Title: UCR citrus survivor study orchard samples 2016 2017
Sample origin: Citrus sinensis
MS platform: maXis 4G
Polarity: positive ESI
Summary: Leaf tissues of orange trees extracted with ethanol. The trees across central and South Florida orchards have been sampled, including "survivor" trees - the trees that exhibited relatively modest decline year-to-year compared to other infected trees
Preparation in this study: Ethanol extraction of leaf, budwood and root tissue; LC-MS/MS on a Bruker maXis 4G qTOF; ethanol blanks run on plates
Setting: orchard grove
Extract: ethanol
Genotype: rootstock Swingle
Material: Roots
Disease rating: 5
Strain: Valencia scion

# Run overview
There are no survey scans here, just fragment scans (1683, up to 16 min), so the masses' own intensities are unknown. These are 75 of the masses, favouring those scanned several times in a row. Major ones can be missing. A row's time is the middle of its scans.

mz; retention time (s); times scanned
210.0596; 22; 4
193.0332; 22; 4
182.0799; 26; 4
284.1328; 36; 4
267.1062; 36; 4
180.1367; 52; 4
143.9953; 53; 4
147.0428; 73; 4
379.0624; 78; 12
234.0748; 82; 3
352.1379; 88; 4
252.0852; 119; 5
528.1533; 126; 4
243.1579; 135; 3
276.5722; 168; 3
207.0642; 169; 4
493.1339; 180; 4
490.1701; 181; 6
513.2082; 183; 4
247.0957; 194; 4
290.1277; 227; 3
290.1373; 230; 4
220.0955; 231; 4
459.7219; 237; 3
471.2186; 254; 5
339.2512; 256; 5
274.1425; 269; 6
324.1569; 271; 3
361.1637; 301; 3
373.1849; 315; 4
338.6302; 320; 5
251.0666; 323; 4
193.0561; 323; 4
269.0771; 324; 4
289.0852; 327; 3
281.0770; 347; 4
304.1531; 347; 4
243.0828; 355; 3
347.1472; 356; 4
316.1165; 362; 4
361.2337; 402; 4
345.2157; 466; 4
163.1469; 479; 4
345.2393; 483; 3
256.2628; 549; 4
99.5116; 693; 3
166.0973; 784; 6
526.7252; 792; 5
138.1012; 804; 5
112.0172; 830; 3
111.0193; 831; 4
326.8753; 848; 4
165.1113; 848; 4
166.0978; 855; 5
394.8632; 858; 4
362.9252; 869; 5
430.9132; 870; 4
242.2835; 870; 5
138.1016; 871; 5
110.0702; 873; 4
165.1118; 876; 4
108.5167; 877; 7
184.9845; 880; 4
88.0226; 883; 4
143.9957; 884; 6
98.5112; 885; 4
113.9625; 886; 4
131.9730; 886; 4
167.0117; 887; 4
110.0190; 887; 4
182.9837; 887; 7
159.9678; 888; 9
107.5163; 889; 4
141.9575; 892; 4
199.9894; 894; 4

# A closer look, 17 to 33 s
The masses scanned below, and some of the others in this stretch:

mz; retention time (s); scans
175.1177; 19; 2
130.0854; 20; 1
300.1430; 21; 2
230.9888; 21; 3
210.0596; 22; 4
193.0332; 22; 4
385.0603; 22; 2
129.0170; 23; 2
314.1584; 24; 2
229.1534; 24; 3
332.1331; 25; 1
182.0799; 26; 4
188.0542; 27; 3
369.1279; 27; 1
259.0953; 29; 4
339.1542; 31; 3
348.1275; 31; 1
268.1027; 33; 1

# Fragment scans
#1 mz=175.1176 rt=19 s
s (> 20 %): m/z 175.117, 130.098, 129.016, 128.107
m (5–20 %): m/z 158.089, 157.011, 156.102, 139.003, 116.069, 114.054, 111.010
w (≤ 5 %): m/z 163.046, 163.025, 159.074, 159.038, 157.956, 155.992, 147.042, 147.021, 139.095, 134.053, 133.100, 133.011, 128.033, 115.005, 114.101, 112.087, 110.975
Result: Ion formula probably C6H15N4O2+. This scan alone may not settle the call.

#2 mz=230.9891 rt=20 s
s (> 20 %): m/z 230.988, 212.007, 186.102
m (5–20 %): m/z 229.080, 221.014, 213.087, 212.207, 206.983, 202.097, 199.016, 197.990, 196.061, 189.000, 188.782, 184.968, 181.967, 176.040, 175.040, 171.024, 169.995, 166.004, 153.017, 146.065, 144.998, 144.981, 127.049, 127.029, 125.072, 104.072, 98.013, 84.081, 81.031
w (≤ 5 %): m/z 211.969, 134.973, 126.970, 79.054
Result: No confident formula. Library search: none.

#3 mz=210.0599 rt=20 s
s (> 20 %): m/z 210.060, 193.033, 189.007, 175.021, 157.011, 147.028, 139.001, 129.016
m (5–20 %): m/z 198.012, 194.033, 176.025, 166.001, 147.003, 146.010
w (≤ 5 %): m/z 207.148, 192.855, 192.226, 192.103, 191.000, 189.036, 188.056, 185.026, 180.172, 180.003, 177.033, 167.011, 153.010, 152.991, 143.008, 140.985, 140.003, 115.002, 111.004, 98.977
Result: Likely Citric acid, O=C(O)CC(O)(CC(=O)O)C(=O)O (C6H8O7, [M+NH4]+). Class: Carboxylic acids and derivatives.
Candidates for C6H8O7 [M+NH4]+, with the chance of each:
  Citric acid, O=C(O)CC(O)(CC(=O)O)C(=O)O (0.79)
  Isocitric acid, O=C(O)CC(C(=O)O)C(O)C(=O)O (0.03)
  none of these (0.18)
Peak assignments:
  129.016 C5H5O4+
  147.028 C5H7O5+
  157.011 C6H5O5+
  175.021 C6H7O6+
  193.033 C6H9O7+
  210.060 precursor

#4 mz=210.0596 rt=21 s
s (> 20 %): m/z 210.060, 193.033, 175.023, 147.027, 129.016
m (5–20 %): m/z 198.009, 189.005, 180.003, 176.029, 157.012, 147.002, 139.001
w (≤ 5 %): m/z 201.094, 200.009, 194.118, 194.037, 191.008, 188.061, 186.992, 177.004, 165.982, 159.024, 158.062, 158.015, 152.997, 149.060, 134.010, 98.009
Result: Likely Citric acid, O=C(O)CC(O)(CC(=O)O)C(=O)O (C6H8O7, [M+NH4]+).
Candidates for C6H8O7 [M+NH4]+, with the chance of each:
  Citric acid, O=C(O)CC(O)(CC(=O)O)C(=O)O (0.79)
  Isocitric acid, O=C(O)CC(C(=O)O)C(O)C(=O)O (0.03)
  none of these (0.18)
Peak assignments:
  129.016 C5H5O4+
  147.027 C5H7O5+
  157.012 C6H5O5+
  175.023 C6H7O6+
  193.033 C6H9O7+
  210.060 precursor

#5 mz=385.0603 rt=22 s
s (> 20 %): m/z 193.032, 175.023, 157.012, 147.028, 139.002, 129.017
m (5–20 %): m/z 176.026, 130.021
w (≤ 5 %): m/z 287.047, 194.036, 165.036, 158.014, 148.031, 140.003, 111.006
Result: Comes out with scan 3, and together they fit one molecule, C6H8O7, as [M+NH4]+ there and [2M+H]+ here. So this ion is probably C12H17O14+.
Peak assignments:
  129.017 C5H5O4+
  147.028 C5H7O5+
  157.012 C6H5O5+
  175.023 C6H7O6+
  193.032 C6H9O7+

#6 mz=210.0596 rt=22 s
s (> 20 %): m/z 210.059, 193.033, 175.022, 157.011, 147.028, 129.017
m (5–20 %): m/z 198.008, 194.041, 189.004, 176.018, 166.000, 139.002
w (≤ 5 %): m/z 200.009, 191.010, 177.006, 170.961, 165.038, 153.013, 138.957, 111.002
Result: Likely Citric acid, O=C(O)CC(O)(CC(=O)O)C(=O)O (C6H8O7, [M+NH4]+). Class: Carboxylic acids and derivatives.
Candidates for C6H8O7 [M+NH4]+, with the chance of each:
  Citric acid, O=C(O)CC(O)(CC(=O)O)C(=O)O (0.79)
  Isocitric acid, O=C(O)CC(C(=O)O)C(O)C(=O)O (0.03)
  none of these (0.18)
Peak assignments:
  129.017 C5H5O4+
  147.028 C5H7O5+
  157.011 C6H5O5+
  175.022 C6H7O6+
  176.018 C5H6NO6+
  193.033 C6H9O7+
  210.059 precursor

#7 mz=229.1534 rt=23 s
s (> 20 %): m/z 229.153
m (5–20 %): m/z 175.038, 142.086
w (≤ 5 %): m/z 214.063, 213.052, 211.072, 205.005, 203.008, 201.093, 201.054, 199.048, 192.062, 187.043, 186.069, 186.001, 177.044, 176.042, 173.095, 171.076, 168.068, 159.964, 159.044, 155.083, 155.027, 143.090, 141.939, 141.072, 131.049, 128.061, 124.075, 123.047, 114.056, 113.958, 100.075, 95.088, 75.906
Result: Ion formula probably C11H21N2O3+. This scan alone may not settle the call.
Peak assignments:
  100.075 C5H10NO+
  124.075 C7H10NO+
  142.086 C7H12NO2+
  171.076 C7H11N2O3+
  229.153 precursor

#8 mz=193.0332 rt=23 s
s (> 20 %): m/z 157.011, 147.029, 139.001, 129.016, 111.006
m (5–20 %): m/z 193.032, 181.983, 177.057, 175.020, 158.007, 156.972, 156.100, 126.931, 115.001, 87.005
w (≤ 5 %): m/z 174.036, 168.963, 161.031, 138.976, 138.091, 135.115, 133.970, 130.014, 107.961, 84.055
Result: Appears at about the same time as scan 3, and together they fit one molecule, C6H8O7, as [M+NH4]+ there and [M+H]+ here. Likely Citric acid, O=C(O)CC(O)(CC(=O)O)C(=O)O (C6H8O7, [M+H]+).
Candidates for C6H8O7 [M+H]+, with the chance of each:
  Citric acid, O=C(O)CC(O)(CC(=O)O)C(=O)O (0.86)
  none of these (0.14)
Peak assignments:
  111.006 C5H3O3+
  115.001 C4H3O4+
  129.016 C5H5O4+
  147.029 C5H7O5+
  157.011 C6H5O5+
  193.032 precursor

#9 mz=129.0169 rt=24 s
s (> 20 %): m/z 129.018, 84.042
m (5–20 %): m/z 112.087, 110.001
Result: Ion formula probably C5H5O4+. Possibly formed in the source.

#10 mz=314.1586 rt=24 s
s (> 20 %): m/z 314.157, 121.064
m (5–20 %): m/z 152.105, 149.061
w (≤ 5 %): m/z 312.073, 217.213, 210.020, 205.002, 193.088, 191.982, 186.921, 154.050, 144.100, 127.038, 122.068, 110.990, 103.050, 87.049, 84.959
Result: Likely formula C15H23NO6 ([M+H]+, ion C15H24NO6+). This scan alone may not settle the call.
Candidates for C15H23NO6 [M+H]+, with the chance of each:
  CNCCc1ccc(OC2OC(CO)C(O)C(O)C2O)cc1 (in silico) (0.15)
  none of these (0.85)
Peak assignments:
  121.064 C8H9O+
  144.100 C7H14NO2+
  152.105 C9H14NO+
  314.157 precursor

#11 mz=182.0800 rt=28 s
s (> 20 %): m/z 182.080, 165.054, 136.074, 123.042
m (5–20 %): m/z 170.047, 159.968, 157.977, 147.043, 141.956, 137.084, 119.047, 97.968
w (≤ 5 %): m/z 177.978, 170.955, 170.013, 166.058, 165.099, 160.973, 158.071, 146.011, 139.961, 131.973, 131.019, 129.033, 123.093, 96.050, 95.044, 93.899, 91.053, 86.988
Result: Likely Tyrosine, NC(Cc1ccc(O)cc1)C(=O)O (C9H11NO3, [M+H]+). This scan alone may not settle the call.
Candidates for C9H11NO3 [M+H]+, with the chance of each:
  Tyrosine, NC(Cc1ccc(O)cc1)C(=O)O (0.77)
  none of these (0.23)
Peak assignments:
  123.042 C7H7O2+
  136.074 C8H10NO+ tyrosine immonium
  147.043 C9H7O2+
  165.054 C9H9O3+
  182.080 precursor

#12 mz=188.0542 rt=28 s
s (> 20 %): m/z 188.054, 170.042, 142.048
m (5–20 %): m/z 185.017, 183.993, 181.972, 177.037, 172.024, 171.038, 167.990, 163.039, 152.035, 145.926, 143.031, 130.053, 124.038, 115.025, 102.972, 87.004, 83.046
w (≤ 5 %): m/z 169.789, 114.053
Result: Composition C7H10NO5+; not identified further. Class: Carboxylic acids and derivatives. This scan alone may not settle the call.
Candidates for C7H9NO5 [M+H]+, with the chance of each:
  Macpca, O=C(O)CC(=O)NC1(C(=O)O)CC1 (0.22)
  none of these (0.78)
Peak assignments:
  114.053 C5H8NO2+
  124.038 C6H6NO2+
  142.048 C6H8NO3+
  170.042 C7H8NO4+
  172.024 C6H6NO5+
  188.054 precursor

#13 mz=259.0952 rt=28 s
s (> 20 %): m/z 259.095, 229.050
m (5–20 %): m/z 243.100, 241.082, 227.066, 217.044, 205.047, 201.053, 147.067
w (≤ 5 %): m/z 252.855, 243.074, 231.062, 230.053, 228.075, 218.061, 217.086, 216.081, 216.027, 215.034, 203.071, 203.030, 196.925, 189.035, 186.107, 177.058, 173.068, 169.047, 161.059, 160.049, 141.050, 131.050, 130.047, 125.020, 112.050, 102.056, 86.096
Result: Ion formula probably C15H15O4+.
Candidates for C15H14O4 [M+H]+, with the chance of each:
  5-Methoxyseselin, COc1cc2c(c3oc(=O)ccc13)C=CC(C)(C)O2 (0.08)
  Xanthoxyletin, COc1c2c(cc3oc(=O)ccc13)OC(C)(C)C=C2 (0.05)
  Alloxanthoxyletin, COc1cc2oc(=O)ccc2c2c1C=CC(C)(C)O2 (0.04)
  none of these (0.83)
Peak assignments:
  161.059 C10H9O2+
  169.047 C8H9O4+
  201.053 C12H9O3+
  203.030 C11H7O4+
  205.047 C11H9O4+
  215.034 C12H7O4+
  229.050 C13H9O4+
  231.062 C13H11O4+
  241.082 C15H13O3+
  259.095 precursor

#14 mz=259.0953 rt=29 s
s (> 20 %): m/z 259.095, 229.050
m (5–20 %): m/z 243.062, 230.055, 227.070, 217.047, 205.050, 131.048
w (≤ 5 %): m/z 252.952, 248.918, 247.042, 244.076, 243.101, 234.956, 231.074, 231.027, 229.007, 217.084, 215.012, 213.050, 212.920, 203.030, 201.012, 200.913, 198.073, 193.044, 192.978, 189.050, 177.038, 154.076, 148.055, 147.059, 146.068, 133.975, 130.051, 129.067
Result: Composition C15H15O4+; not identified further. This scan alone may not settle the call.

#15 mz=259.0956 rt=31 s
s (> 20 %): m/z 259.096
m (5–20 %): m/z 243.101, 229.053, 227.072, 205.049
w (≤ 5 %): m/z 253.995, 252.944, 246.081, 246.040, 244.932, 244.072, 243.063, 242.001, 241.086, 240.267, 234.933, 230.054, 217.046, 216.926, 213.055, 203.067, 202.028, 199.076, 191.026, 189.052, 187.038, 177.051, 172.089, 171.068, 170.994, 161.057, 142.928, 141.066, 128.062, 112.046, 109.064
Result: Likely formula C15H14O4 ([M+H]+, ion C15H15O4+).

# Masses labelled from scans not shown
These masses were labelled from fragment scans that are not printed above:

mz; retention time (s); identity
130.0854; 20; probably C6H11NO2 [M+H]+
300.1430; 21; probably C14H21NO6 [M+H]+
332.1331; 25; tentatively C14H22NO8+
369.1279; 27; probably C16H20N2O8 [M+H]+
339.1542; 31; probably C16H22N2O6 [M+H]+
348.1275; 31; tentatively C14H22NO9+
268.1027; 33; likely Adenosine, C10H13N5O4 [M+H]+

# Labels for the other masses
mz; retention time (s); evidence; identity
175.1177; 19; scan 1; tentatively C6H15N4O2+
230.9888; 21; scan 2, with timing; probably [M+K]+ of the molecule that gives 193.0332 (likely Citric acid)
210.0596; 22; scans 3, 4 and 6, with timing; probably [M+NH4]+ of the molecule that gives 193.0332 (likely Citric acid)
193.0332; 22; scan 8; likely Citric acid, C6H8O7 [M+H]+
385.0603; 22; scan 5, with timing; probably [2M+H]+ of the molecule that gives 193.0332 (likely Citric acid)
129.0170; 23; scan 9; tentatively C5H5O4+
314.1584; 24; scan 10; probably C15H23NO6 [M+H]+
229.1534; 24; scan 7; tentatively C11H21N2O3+
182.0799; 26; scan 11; likely Tyrosine, C9H11NO3 [M+H]+
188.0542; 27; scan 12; probably C7H10NO5+
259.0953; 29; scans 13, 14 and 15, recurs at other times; probably C15H14O4 [M+H]+ (perhaps background, or a peak's tail)

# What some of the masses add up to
- At 22 s, 4 masses probably come from one molecule, likely Citric acid (C6H8O7): 193.0332 [M+H]+, 210.0596 [M+NH4]+, 230.9888 [M+K]+ and 385.0603 [2M+H]+.